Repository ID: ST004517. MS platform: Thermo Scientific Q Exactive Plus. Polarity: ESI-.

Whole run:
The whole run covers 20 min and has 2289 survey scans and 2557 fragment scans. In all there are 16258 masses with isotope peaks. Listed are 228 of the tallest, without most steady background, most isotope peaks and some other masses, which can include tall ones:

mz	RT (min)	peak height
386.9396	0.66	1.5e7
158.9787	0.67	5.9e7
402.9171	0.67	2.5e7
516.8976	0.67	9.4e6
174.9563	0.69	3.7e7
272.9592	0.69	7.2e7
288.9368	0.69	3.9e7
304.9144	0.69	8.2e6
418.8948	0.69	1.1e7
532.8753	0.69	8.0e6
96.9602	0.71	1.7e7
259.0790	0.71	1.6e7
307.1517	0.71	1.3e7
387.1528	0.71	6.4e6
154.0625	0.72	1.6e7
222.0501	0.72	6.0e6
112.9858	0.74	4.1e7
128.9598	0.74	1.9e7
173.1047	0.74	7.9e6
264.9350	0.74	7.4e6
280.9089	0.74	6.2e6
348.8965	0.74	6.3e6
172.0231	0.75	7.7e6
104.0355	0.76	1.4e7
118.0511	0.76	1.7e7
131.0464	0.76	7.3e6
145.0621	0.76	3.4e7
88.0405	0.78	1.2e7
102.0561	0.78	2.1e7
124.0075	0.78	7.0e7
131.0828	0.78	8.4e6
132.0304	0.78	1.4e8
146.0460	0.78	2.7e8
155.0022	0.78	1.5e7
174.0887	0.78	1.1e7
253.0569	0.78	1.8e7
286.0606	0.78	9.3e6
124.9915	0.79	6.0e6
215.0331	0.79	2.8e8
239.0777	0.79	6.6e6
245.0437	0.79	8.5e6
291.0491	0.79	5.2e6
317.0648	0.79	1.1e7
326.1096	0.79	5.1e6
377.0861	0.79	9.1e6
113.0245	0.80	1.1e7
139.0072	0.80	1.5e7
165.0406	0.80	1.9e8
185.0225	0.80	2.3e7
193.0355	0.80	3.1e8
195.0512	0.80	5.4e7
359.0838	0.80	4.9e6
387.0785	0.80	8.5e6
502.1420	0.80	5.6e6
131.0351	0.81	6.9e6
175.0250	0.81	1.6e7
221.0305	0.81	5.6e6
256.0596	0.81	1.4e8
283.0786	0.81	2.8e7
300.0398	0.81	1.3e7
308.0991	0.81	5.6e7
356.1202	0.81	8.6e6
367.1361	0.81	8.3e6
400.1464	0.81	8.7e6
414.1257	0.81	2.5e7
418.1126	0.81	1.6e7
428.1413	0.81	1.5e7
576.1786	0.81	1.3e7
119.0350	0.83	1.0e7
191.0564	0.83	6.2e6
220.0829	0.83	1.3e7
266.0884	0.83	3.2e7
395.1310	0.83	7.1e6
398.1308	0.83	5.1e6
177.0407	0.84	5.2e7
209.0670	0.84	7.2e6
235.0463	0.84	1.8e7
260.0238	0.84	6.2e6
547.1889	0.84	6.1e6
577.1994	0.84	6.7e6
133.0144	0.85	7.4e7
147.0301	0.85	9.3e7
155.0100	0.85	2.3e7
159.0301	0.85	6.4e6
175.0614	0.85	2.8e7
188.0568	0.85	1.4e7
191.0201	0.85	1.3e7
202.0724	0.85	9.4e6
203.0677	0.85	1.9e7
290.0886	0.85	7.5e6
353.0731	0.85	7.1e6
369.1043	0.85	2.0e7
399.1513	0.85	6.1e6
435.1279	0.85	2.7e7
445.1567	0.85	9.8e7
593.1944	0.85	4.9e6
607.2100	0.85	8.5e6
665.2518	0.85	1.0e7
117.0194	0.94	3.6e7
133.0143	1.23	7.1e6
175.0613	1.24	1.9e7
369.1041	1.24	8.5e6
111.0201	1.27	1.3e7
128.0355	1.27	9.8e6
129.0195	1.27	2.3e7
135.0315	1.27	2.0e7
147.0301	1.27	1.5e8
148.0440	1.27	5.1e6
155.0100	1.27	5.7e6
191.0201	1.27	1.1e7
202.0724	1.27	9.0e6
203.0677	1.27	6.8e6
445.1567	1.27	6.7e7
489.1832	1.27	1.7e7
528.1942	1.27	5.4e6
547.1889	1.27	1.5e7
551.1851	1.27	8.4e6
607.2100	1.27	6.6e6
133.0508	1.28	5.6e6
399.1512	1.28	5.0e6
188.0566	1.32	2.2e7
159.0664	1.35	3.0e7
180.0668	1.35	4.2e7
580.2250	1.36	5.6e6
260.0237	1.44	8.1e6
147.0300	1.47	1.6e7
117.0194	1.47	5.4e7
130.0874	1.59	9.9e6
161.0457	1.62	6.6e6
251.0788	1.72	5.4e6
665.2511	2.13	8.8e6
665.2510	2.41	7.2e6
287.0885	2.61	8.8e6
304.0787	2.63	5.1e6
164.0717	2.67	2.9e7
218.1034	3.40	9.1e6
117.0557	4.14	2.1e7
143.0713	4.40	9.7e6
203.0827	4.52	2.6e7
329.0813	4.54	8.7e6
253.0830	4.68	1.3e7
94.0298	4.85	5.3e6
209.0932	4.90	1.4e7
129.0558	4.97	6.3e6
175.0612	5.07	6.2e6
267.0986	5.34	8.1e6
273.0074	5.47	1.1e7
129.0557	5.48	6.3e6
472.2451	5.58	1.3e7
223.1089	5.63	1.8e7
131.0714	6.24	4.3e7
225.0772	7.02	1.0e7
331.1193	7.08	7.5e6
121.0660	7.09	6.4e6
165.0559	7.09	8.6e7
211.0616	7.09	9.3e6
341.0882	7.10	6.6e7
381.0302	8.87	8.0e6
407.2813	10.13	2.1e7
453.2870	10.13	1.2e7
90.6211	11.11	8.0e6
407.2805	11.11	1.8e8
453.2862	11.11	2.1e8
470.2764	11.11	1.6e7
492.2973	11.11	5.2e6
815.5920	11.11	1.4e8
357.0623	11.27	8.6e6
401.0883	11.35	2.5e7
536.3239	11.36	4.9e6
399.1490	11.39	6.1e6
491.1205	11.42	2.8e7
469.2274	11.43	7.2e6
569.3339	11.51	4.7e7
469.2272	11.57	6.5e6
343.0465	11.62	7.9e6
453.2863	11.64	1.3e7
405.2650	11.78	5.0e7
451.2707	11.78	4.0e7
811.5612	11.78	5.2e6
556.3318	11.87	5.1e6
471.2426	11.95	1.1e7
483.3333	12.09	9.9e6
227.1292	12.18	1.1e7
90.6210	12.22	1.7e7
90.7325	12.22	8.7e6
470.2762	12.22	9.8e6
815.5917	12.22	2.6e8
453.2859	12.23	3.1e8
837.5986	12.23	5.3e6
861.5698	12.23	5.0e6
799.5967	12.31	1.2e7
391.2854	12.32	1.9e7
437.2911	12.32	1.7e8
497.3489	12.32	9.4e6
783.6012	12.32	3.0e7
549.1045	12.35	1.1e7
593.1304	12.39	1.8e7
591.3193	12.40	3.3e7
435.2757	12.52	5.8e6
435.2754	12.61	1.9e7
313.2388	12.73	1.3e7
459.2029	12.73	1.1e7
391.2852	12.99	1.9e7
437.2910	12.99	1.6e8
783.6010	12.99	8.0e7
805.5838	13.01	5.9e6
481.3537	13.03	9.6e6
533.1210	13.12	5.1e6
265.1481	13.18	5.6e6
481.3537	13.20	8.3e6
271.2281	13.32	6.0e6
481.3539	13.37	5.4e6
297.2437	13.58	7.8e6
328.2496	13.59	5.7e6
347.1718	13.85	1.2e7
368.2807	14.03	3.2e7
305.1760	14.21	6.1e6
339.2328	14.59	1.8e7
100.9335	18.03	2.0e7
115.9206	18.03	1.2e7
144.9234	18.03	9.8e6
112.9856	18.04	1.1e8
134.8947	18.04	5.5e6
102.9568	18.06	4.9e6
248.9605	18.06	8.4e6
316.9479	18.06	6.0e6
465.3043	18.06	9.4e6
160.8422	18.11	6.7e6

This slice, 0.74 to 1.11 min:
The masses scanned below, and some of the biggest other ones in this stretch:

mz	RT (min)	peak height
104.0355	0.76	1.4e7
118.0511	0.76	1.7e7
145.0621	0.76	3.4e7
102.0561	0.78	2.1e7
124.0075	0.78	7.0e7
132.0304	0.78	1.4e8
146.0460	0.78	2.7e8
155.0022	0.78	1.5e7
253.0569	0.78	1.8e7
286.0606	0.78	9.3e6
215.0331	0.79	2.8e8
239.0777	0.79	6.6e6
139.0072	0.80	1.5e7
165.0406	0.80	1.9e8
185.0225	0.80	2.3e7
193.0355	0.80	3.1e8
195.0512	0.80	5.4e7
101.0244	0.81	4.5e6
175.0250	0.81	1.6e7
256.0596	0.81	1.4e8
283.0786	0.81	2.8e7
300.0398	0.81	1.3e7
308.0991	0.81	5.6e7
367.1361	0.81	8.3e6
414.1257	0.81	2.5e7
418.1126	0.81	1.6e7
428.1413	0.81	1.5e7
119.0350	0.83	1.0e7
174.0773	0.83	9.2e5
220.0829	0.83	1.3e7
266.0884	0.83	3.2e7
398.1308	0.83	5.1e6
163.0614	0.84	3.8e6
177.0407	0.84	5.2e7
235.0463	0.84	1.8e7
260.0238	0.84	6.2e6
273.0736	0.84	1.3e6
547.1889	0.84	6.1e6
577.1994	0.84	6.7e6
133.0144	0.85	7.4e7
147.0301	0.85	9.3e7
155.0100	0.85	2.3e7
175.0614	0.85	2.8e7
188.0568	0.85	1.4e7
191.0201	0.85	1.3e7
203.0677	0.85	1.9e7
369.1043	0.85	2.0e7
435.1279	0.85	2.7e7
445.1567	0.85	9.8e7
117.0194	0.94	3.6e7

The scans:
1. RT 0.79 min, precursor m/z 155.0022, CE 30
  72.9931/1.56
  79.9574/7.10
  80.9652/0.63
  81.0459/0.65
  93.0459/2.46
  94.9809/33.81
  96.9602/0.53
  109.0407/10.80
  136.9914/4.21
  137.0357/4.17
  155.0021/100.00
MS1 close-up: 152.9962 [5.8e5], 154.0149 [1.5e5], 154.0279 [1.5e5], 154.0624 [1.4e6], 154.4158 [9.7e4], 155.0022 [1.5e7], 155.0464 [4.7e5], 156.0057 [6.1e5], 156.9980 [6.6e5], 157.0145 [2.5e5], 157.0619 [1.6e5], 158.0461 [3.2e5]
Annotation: The ion is C3H7O5S-. Class: Organic sulfonic acids and derivatives.
Peak assignments: 72.9931 = C2HO3- | 94.9809 = CH3O3S- | 136.9914 = C3H5O4S- | 155.0021 = C3H7O5S- (precursor)

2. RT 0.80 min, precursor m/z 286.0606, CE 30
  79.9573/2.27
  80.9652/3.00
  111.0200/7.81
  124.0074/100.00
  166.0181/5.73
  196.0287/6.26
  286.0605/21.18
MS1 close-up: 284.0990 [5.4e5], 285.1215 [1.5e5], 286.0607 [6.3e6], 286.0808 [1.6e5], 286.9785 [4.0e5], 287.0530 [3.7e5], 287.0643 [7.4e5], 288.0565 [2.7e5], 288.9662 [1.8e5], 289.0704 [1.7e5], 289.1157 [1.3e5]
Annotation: Ion C8H16NO8S-, likely [M-H]- of C8H17NO8S; structure open.
Peak assignments: 124.0074 = C2H6NO3S- | 166.0181 = C4H8NO4S- | 196.0287 = C5H10NO5S- | 286.0605 = C8H16NO8S- (precursor)

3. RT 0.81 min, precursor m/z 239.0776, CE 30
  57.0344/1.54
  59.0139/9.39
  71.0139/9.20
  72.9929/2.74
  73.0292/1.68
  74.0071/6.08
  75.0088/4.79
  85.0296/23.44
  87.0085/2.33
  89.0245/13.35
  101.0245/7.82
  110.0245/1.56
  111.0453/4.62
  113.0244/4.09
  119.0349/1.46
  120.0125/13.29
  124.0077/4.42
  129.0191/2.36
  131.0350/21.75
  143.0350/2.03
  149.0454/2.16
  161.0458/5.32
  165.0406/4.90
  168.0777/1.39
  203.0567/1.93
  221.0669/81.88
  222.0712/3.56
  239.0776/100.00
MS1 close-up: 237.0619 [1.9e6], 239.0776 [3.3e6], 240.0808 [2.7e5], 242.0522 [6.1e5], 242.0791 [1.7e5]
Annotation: Ion C8H15O8-, likely [M-H]- of C8H16O8; structure open.
Chance of each structure for C8H16O8 [M-H]-: 2,4,5,6,7,8-hexahydroxyoctanoic acid, O=C(O)C(O)CC(O)C(O)C(O)C(O)CO (in silico): 9% | 3,4,5,6,7,8-hexahydroxyoctanoic acid, O=C(O)CC(O)C(O)C(O)C(O)C(O)CO: 5% | O=C(O)C(O)(CC(O)CO)C(O)C(O)CO (in silico): 3% | something else: 83%
Peak assignments: 59.0139 = C2H3O2- | 71.0139 = C3H3O2- | 75.0088 = C2H3O3- | 85.0296 = C4H5O2- | 89.0245 = C3H5O3- | 101.0245 = C4H5O3- | 111.0453 = C6H7O2- | 113.0244 = C5H5O3- | 131.0350 = C5H7O4- | 161.0458 = C6H9O5- | 165.0406 = C5H9O6- | 221.0669 = C8H13O7- | 239.0776 = C8H15O8- (precursor)

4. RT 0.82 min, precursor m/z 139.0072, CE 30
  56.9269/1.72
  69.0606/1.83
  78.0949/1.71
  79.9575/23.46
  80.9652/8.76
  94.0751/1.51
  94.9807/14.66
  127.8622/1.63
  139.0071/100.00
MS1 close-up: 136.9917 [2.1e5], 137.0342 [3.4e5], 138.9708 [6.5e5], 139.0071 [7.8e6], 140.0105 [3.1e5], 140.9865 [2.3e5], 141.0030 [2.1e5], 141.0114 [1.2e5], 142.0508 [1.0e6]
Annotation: Ion C3H7O4S-, likely [M-H]- of C3H8O4S; structure open.
Chance of each structure for C3H8O4S [M-H]-: 2-hydroxypropane-1-sulfonic acid, CC(O)CS(=O)(=O)O: 8% | 3-hydroxypropane-1-sulfonic acid, O=S(=O)(O)CCCO: 6% | something else: 86%
Peak assignments: 80.9652 = HO3S- | 94.9807 = CH3O3S- | 139.0071 = C3H7O4S- (precursor)

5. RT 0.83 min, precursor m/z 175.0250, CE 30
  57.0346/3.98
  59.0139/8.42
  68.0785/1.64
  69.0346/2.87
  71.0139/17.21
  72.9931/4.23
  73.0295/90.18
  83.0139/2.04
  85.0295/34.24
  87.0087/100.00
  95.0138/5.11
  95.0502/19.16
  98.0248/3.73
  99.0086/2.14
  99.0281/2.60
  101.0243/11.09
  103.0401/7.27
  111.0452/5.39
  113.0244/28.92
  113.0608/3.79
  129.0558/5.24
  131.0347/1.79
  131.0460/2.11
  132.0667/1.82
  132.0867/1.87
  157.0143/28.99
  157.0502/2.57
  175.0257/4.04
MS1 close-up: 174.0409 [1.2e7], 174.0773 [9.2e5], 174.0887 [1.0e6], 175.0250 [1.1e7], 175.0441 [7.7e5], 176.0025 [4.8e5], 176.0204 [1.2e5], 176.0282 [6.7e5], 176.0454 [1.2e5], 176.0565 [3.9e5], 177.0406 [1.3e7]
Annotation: The ion is C6H7O6-.
Peak assignments: 59.0139 = C2H3O2- | 71.0139 = C3H3O2- | 72.9931 = C2HO3- | 73.0295 = C3H5O2- | 85.0295 = C4H5O2- | 87.0087 = C3H3O3- | 95.0138 = C5H3O2- | 101.0243 = C4H5O3- | 103.0401 = C4H7O3- | 113.0244 = C5H5O3- | 157.0143 = C6H5O5- | 175.0257 = C6H7O6- (precursor)

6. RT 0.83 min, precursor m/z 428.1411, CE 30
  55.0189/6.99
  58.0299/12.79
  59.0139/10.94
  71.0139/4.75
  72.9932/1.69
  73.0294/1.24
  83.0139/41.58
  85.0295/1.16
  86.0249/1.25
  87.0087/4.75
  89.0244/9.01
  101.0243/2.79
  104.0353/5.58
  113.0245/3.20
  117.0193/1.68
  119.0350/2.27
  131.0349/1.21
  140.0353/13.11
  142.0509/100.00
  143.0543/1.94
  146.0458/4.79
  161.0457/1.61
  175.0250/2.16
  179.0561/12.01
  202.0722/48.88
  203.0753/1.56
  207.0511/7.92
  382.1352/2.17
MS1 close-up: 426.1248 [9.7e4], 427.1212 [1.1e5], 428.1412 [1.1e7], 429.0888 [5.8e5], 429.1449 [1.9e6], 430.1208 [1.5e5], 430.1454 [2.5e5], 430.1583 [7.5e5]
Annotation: The ion is C15H26NO13-. Class: Organooxygen compounds.
Peak assignments: 55.0189 = C3H3O- | 58.0299 = C2H4NO- | 59.0139 = C2H3O2- | 71.0139 = C3H3O2- | 83.0139 = C4H3O2- | 87.0087 = C3H3O3- | 89.0244 = C3H5O3- | 104.0353 = C3H6NO3- | 140.0353 = C6H6NO3- | 142.0509 = C6H8NO3- | 146.0458 = C5H8NO4- | 179.0561 = C6H11O6- | 202.0722 = C8H12NO5- | 207.0511 = C7H11O7-

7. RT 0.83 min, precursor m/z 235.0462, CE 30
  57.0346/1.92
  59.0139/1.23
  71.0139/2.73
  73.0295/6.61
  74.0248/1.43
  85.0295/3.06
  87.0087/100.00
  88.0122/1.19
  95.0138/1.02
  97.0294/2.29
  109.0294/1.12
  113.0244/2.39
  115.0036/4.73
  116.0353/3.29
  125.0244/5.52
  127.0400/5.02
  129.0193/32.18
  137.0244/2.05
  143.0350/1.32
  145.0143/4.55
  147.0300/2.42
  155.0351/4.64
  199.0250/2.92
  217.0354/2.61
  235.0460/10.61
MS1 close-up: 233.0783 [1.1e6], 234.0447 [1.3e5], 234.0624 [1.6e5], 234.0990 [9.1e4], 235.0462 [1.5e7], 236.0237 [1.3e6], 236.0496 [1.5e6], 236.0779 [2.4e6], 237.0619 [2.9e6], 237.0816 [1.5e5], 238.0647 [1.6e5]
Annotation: Ion C8H11O8-, likely [M-H]- of C8H12O8; structure open.
Chance of each structure for C8H12O8 [M-H]-: O=C(CO)C1OC(O)(C(=O)O)CC(O)C1O (in silico): 13% | 2,4,5-trihydroxy-4-methyloxane-2,6-dicarboxylic acid, CC1(O)CC(O)(C(=O)O)OC(C(=O)O)C1O: 6% | O=C(O)C(=O)CC(O)C(O)C(O)C(=O)CO (in silico): 3% | something else: 78%
Peak assignments: 73.0295 = C3H5O2- | 87.0087 = C3H3O3- | 115.0036 = C4H3O4- | 125.0244 = C6H5O3- | 127.0400 = C6H7O3- | 129.0193 = C5H5O4- | 145.0143 = C5H5O5- | 155.0351 = C7H7O4- | 235.0460 = C8H11O8- (precursor)

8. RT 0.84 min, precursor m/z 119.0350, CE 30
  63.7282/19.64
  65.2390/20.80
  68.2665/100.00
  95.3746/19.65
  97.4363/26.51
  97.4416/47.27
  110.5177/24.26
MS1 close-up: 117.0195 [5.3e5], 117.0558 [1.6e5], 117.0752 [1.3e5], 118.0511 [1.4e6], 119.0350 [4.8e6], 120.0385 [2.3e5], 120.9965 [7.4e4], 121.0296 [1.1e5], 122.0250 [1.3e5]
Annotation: The ion is C4H7O4-. Possibly formed in the source. Some main peaks are unassigned, so the spectrum may be mixed.

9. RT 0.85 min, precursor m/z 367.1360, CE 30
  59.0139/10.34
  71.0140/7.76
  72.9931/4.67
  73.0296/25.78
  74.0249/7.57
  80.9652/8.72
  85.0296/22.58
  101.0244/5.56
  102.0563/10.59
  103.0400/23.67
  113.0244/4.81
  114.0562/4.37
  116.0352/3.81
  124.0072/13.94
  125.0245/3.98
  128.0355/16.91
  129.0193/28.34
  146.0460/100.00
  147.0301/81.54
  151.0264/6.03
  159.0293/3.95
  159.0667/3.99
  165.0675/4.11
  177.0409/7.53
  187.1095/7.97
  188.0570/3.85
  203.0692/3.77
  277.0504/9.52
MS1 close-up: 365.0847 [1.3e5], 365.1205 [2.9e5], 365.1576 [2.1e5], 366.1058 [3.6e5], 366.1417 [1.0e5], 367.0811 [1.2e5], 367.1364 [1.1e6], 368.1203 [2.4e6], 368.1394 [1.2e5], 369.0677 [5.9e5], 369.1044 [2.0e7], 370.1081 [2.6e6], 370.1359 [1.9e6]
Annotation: Best ion formula, uncertain: C13H23N2O10-. This ion alone may not settle the call.
Peak assignments: 59.0139 = C2H3O2- | 71.0140 = C3H3O2- | 72.9931 = C2HO3- | 73.0296 = C3H5O2- | 74.0249 = C2H4NO2- | 85.0296 = C4H5O2- | 101.0244 = C4H5O3- | 102.0563 = C4H8NO2- | 103.0400 = C4H7O3- | 113.0244 = C5H5O3- | 114.0562 = C5H8NO2- | 128.0355 = C5H6NO3- | 129.0193 = C5H5O4- | 146.0460 = C5H8NO4- | 147.0301 = C5H7O5- | 165.0675 = C8H9N2O2- | 177.0409 = C6H9O6- | 187.1095 = C8H15N2O3-

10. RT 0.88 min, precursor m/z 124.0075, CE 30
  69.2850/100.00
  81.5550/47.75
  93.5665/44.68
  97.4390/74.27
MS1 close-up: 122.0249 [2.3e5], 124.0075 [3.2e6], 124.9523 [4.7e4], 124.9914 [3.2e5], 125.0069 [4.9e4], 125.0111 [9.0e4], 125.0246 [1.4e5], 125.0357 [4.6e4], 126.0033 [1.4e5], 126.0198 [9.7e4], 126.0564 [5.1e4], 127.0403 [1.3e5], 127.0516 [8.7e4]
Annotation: The ion is C2H6NO3S-. A better scan would help confirm this. Some main peaks are unassigned, so the spectrum may be mixed.

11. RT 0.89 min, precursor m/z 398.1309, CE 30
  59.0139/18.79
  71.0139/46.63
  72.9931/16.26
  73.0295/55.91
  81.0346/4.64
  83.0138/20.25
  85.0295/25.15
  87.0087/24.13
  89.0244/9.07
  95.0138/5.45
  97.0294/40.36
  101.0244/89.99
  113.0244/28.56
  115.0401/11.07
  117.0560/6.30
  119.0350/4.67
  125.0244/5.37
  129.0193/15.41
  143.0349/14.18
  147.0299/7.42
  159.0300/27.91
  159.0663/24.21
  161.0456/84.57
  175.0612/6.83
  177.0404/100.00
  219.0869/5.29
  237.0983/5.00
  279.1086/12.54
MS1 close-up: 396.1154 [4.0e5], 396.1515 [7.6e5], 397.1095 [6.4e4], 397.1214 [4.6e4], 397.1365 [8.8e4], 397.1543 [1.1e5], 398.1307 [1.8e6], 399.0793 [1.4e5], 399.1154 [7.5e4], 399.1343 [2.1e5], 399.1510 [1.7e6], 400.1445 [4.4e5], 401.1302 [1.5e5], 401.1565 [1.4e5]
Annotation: Ion C14H24NO12-, likely [M-H]- of C14H25NO12; structure open. Class: Organooxygen compounds.
Chance of each structure for C14H25NO12 [M-H]-: beta-GlcpA-(1->4)-GlcpOCH2CH2NH2, NCCOC1OC(CO)C(OC2OC(C(=O)O)C(O)C(O)C2O)C(O)C1O: 14% | beta-Glcp-(1->3)-GlcpAOCH2CH2NH2, NCCOC1OC(C(=O)O)C(O)C(OC2OC(CO)C(O)C(O)C2O)C1O: 13% | CC(=O)NC1(O)OC(CO)C(OC2OC(CO)C(O)C(O)C2O)C(O)C1O: 11% | CC(=O)NOCC1OC(OC2C(CO)OC(O)C(O)C2O)C(O)C(O)C1O: 5% | something else: 57%
Peak assignments: 59.0139 = C2H3O2- | 71.0139 = C3H3O2- | 72.9931 = C2HO3- | 73.0295 = C3H5O2- | 81.0346 = C5H5O- | 83.0138 = C4H3O2- | 85.0295 = C4H5O2- | 87.0087 = C3H3O3- | 89.0244 = C3H5O3- | 95.0138 = C5H3O2- | 97.0294 = C5H5O2- | 101.0244 = C4H5O3- | 113.0244 = C5H5O3- | 115.0401 = C5H7O3- | 117.0560 = C5H9O3- | 119.0350 = C4H7O4- | 125.0244 = C6H5O3- | 129.0193 = C5H5O4- | 143.0349 = C6H7O4- | 147.0299 = C5H7O5- | 159.0300 = C6H7O5- | 159.0663 = C7H11O4- | 161.0456 = C6H9O5- | 175.0612 = C7H11O5- | 177.0404 = C6H9O6- | 219.0869 = C9H15O6- | 237.0983 = C9H17O7- | 279.1086 = C11H19O8-

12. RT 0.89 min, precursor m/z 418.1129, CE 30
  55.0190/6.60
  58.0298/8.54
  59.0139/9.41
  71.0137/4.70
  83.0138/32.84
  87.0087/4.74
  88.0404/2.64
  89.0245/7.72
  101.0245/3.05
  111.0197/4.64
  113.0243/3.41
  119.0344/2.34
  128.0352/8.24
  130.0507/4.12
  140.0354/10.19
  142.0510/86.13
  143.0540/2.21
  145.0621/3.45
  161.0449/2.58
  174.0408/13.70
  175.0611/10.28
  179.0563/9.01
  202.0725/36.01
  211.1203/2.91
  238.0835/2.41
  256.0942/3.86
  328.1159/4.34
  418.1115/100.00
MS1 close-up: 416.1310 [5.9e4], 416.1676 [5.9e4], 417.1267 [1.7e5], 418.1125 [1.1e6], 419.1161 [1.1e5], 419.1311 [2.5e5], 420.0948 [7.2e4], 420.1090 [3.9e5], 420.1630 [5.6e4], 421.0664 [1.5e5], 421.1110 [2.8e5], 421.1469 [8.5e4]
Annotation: Candidate ion formulas, none certain: C14H25ClNO11-, score 0.50.

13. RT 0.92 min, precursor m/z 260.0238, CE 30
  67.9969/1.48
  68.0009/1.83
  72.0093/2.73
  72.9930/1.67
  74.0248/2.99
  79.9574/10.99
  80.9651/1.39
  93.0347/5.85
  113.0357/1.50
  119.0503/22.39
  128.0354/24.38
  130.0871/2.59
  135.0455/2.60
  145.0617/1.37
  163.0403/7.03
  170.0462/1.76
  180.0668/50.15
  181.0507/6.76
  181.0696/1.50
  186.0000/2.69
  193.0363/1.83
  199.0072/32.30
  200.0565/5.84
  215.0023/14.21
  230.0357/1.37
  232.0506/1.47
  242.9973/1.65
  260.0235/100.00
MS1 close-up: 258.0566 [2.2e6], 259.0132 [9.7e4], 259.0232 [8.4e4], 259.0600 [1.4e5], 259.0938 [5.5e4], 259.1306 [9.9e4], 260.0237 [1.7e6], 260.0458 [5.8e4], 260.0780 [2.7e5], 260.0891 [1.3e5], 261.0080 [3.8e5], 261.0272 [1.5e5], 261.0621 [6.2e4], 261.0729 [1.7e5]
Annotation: [M-H]- of C9H11NO6S, probably tyrosine O-sulfate, NC(Cc1ccc(OS(=O)(=O)O)cc1)C(=O)O.
Chance of each structure for C9H11NO6S [M-H]-: tyrosine O-sulfate, NC(Cc1ccc(OS(=O)(=O)O)cc1)C(=O)O: 74% | something else: 26%
Peak assignments: 72.0093 = C2H2NO2- | 74.0248 = C2H4NO2- glycinate | 93.0347 = C6H5O- | 119.0503 = C8H7O- | 128.0354 = C5H6NO3- | 135.0455 = C8H7O2- | 163.0403 = C9H7O3- | 180.0668 = C9H10NO3- (piece *Oc1ccc(CC(N)C(=O)O)cc1) | 181.0507 = C9H9O4- | 199.0072 = C8H7O4S- | 200.0565 = C8H10NO5- | 215.0023 = C8H7O5S- | 260.0235 = C9H10NO6S- (precursor)

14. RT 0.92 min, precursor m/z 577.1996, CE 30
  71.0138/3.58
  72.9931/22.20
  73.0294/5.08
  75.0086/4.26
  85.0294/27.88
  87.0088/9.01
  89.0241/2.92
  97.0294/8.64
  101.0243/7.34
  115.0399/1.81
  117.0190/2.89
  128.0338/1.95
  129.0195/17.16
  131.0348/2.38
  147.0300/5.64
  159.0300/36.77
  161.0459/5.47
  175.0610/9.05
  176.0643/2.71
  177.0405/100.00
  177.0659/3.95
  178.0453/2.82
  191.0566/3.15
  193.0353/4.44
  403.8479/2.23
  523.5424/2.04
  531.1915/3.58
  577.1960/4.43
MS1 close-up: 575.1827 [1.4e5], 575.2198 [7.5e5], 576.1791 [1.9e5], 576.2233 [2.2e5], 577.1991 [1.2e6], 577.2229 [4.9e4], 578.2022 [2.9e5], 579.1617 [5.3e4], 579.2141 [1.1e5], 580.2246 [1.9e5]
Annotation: Candidate ion formulas, none certain: C22H33N4O14-, score 0.12; C34H29N2O7-, score 0.10.

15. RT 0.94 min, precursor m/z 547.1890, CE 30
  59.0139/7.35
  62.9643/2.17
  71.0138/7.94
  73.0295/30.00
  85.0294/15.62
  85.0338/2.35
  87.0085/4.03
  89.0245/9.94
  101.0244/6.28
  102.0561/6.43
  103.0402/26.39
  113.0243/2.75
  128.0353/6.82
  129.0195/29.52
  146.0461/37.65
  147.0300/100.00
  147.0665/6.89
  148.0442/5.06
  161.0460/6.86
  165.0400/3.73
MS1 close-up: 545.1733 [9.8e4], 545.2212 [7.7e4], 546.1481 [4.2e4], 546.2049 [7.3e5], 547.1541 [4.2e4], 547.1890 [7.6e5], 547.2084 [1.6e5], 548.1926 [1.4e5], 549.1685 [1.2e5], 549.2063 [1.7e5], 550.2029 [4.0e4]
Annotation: Best ion formula, uncertain: C20H35O17-. This ion alone may not settle the call.
Peak assignments: 59.0139 = C2H3O2- | 71.0138 = C3H3O2- | 73.0295 = C3H5O2- | 85.0294 = C4H5O2- | 87.0085 = C3H3O3- | 89.0245 = C3H5O3- | 101.0244 = C4H5O3- | 103.0402 = C4H7O3- | 129.0195 = C5H5O4- | 147.0300 = C5H7O5- | 147.0665 = C6H11O4- | 161.0460 = C6H9O5-

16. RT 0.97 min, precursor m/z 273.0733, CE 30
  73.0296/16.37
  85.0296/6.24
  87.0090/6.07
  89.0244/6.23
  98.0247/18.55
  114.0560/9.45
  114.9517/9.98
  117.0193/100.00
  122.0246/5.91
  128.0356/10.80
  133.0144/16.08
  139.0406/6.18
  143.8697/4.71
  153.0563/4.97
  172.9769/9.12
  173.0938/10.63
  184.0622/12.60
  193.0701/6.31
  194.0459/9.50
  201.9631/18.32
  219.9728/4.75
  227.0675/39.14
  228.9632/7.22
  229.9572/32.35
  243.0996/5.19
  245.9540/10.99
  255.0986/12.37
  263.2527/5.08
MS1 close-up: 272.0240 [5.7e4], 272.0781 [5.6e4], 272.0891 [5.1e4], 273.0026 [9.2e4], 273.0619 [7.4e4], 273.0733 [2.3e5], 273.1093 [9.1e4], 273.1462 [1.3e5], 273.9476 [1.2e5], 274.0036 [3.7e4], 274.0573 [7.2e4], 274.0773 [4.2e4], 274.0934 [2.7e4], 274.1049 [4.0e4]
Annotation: Best ion formula, uncertain: C10H13N2O7-. The spectrum may be mixed.
Peak assignments: 73.0296 = C3H5O2- | 85.0296 = C4H5O2- | 87.0090 = C3H3O3- | 89.0244 = C3H5O3- | 98.0247 = C4H4NO2- | 114.0560 = C5H8NO2- | 117.0193 = C4H5O4- | 122.0246 = C6H4NO2- | 128.0356 = C5H6NO3- | 133.0144 = C4H5O5- | 139.0406 = C7H7O3- | 153.0563 = C8H9O3- | 173.0938 = C7H13N2O3- | 184.0622 = C8H10NO4- | 194.0459 = C9H8NO4- | 227.0675 = C9H11N2O5-

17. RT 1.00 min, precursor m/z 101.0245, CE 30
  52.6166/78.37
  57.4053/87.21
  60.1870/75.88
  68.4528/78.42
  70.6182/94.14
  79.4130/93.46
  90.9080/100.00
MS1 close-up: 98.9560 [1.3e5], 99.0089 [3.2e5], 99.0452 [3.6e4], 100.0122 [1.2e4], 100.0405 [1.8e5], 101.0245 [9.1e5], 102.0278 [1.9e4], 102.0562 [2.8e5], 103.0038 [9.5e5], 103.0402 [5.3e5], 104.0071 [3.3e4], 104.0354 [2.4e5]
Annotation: Comes out with scan 11, whose fragments include this mass, so it may be a piece broken off in the ion source. Going by this scan only: The ion is C4H5O3-. A better scan would help confirm this. Some main peaks are unassigned, so the spectrum may be mixed.

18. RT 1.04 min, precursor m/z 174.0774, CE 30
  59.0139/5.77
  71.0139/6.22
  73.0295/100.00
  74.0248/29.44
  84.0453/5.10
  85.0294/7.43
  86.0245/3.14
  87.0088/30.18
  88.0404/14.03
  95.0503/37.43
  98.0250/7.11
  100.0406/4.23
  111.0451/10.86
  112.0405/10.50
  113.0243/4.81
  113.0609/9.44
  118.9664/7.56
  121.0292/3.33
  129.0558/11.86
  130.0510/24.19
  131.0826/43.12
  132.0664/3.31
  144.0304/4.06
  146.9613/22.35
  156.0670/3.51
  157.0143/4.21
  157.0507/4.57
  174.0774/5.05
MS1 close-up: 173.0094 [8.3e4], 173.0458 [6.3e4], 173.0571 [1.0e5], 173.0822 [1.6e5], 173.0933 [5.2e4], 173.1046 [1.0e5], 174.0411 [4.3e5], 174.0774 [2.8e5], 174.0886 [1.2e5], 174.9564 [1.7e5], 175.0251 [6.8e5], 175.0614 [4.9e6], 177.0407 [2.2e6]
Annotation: Ion C7H12NO4-, likely [M-H]- of C7H13NO4; structure open. The spectrum may be mixed.
Peak assignments: 59.0139 = C2H3O2- | 71.0139 = C3H3O2- | 73.0295 = C3H5O2- | 74.0248 = C2H4NO2- | 84.0453 = C4H6NO- | 85.0294 = C4H5O2- | 87.0088 = C3H3O3- | 88.0404 = C3H6NO2- | 95.0503 = C6H7O- | 98.0250 = C4H4NO2- | 100.0406 = C4H6NO2- | 111.0451 = C6H7O2- | 112.0405 = C5H6NO2- | 113.0243 = C5H5O3- | 113.0609 = C6H9O2- | 129.0558 = C6H9O3- | 130.0510 = C5H8NO3- | 144.0304 = C5H6NO4- | 157.0507 = C7H9O4- | 174.0774 = C7H12NO4- (precursor)

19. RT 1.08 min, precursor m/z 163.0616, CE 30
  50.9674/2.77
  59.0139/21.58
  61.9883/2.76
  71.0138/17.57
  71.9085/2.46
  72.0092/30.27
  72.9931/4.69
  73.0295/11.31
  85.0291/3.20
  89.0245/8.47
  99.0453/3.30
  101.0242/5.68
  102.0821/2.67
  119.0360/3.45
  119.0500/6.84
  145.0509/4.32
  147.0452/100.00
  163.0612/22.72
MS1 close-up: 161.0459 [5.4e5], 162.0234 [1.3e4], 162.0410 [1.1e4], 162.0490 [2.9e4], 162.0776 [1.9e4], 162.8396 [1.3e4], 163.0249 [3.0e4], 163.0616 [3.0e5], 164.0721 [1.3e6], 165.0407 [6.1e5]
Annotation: The ion is C6H11O5-. Some main peaks are unassigned, so the spectrum may be mixed.

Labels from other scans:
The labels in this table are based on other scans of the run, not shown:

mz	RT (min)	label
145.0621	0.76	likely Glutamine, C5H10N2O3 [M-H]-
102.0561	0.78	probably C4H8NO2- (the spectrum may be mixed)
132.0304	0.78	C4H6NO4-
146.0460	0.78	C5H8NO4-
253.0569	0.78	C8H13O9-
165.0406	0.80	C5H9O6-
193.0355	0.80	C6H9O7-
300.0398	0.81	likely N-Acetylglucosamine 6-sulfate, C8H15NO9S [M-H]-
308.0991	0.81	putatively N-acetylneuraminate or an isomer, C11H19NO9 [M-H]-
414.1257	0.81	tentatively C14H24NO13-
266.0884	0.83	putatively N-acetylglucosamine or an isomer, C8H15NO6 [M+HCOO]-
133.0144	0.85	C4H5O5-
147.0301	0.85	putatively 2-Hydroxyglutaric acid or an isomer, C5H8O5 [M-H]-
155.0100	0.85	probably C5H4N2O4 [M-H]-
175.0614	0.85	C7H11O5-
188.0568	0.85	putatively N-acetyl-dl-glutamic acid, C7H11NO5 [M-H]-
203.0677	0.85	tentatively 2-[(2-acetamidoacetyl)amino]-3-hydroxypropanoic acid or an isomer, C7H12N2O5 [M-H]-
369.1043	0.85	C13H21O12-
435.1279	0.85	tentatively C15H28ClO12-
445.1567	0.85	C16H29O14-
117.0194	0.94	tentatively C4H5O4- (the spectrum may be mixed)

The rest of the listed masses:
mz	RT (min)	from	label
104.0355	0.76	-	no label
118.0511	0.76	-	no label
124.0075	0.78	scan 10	probably C2H6NO3S- (the spectrum may be mixed)
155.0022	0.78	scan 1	C3H7O5S-
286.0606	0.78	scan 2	probably C8H17NO8S [M-H]-
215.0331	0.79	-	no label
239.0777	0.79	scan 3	probably C8H16O8 [M-H]-
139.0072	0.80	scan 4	probably C3H8O4S [M-H]-
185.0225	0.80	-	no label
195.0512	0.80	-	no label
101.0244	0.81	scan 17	probably C4H5O3- (the spectrum may be mixed)
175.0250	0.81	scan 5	C6H7O6-
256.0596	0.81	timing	probably [M+Cl]- of the molecule that gives 266.0884 (putatively N-acetylglucosamine or an isomer)
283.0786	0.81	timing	probably [M+NO3]- of the molecule that gives 266.0884 (putatively N-acetylglucosamine or an isomer)
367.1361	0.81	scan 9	tentatively C13H23N2O10-
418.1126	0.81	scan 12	no label
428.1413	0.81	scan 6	C15H26NO13-
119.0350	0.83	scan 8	probably C4H7O4- (the spectrum may be mixed)
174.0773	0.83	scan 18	probably C7H13NO4 [M-H]- (the spectrum may be mixed)
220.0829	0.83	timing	probably [M-H]- of the molecule that gives 266.0884 (putatively N-acetylglucosamine or an isomer)
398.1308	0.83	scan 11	probably C14H25NO12 [M-H]-
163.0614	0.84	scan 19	probably C6H11O5- (the spectrum may be mixed)
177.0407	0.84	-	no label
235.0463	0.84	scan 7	probably C8H12O8 [M-H]-
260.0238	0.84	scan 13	likely tyrosine O-sulfate, C9H11NO6S [M-H]-
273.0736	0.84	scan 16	tentatively C10H13N2O7- (the spectrum may be mixed)
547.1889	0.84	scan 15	tentatively C20H35O17-
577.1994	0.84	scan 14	no label
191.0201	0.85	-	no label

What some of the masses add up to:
- At 0.83 min, 4 masses probably come from one molecule, putatively N-acetylglucosamine or an isomer (C8H15NO6): 266.0884 [M+HCOO]-, 220.0829 [M-H]-, 256.0596 [M+Cl]- and 283.0786 [M+NO3]-.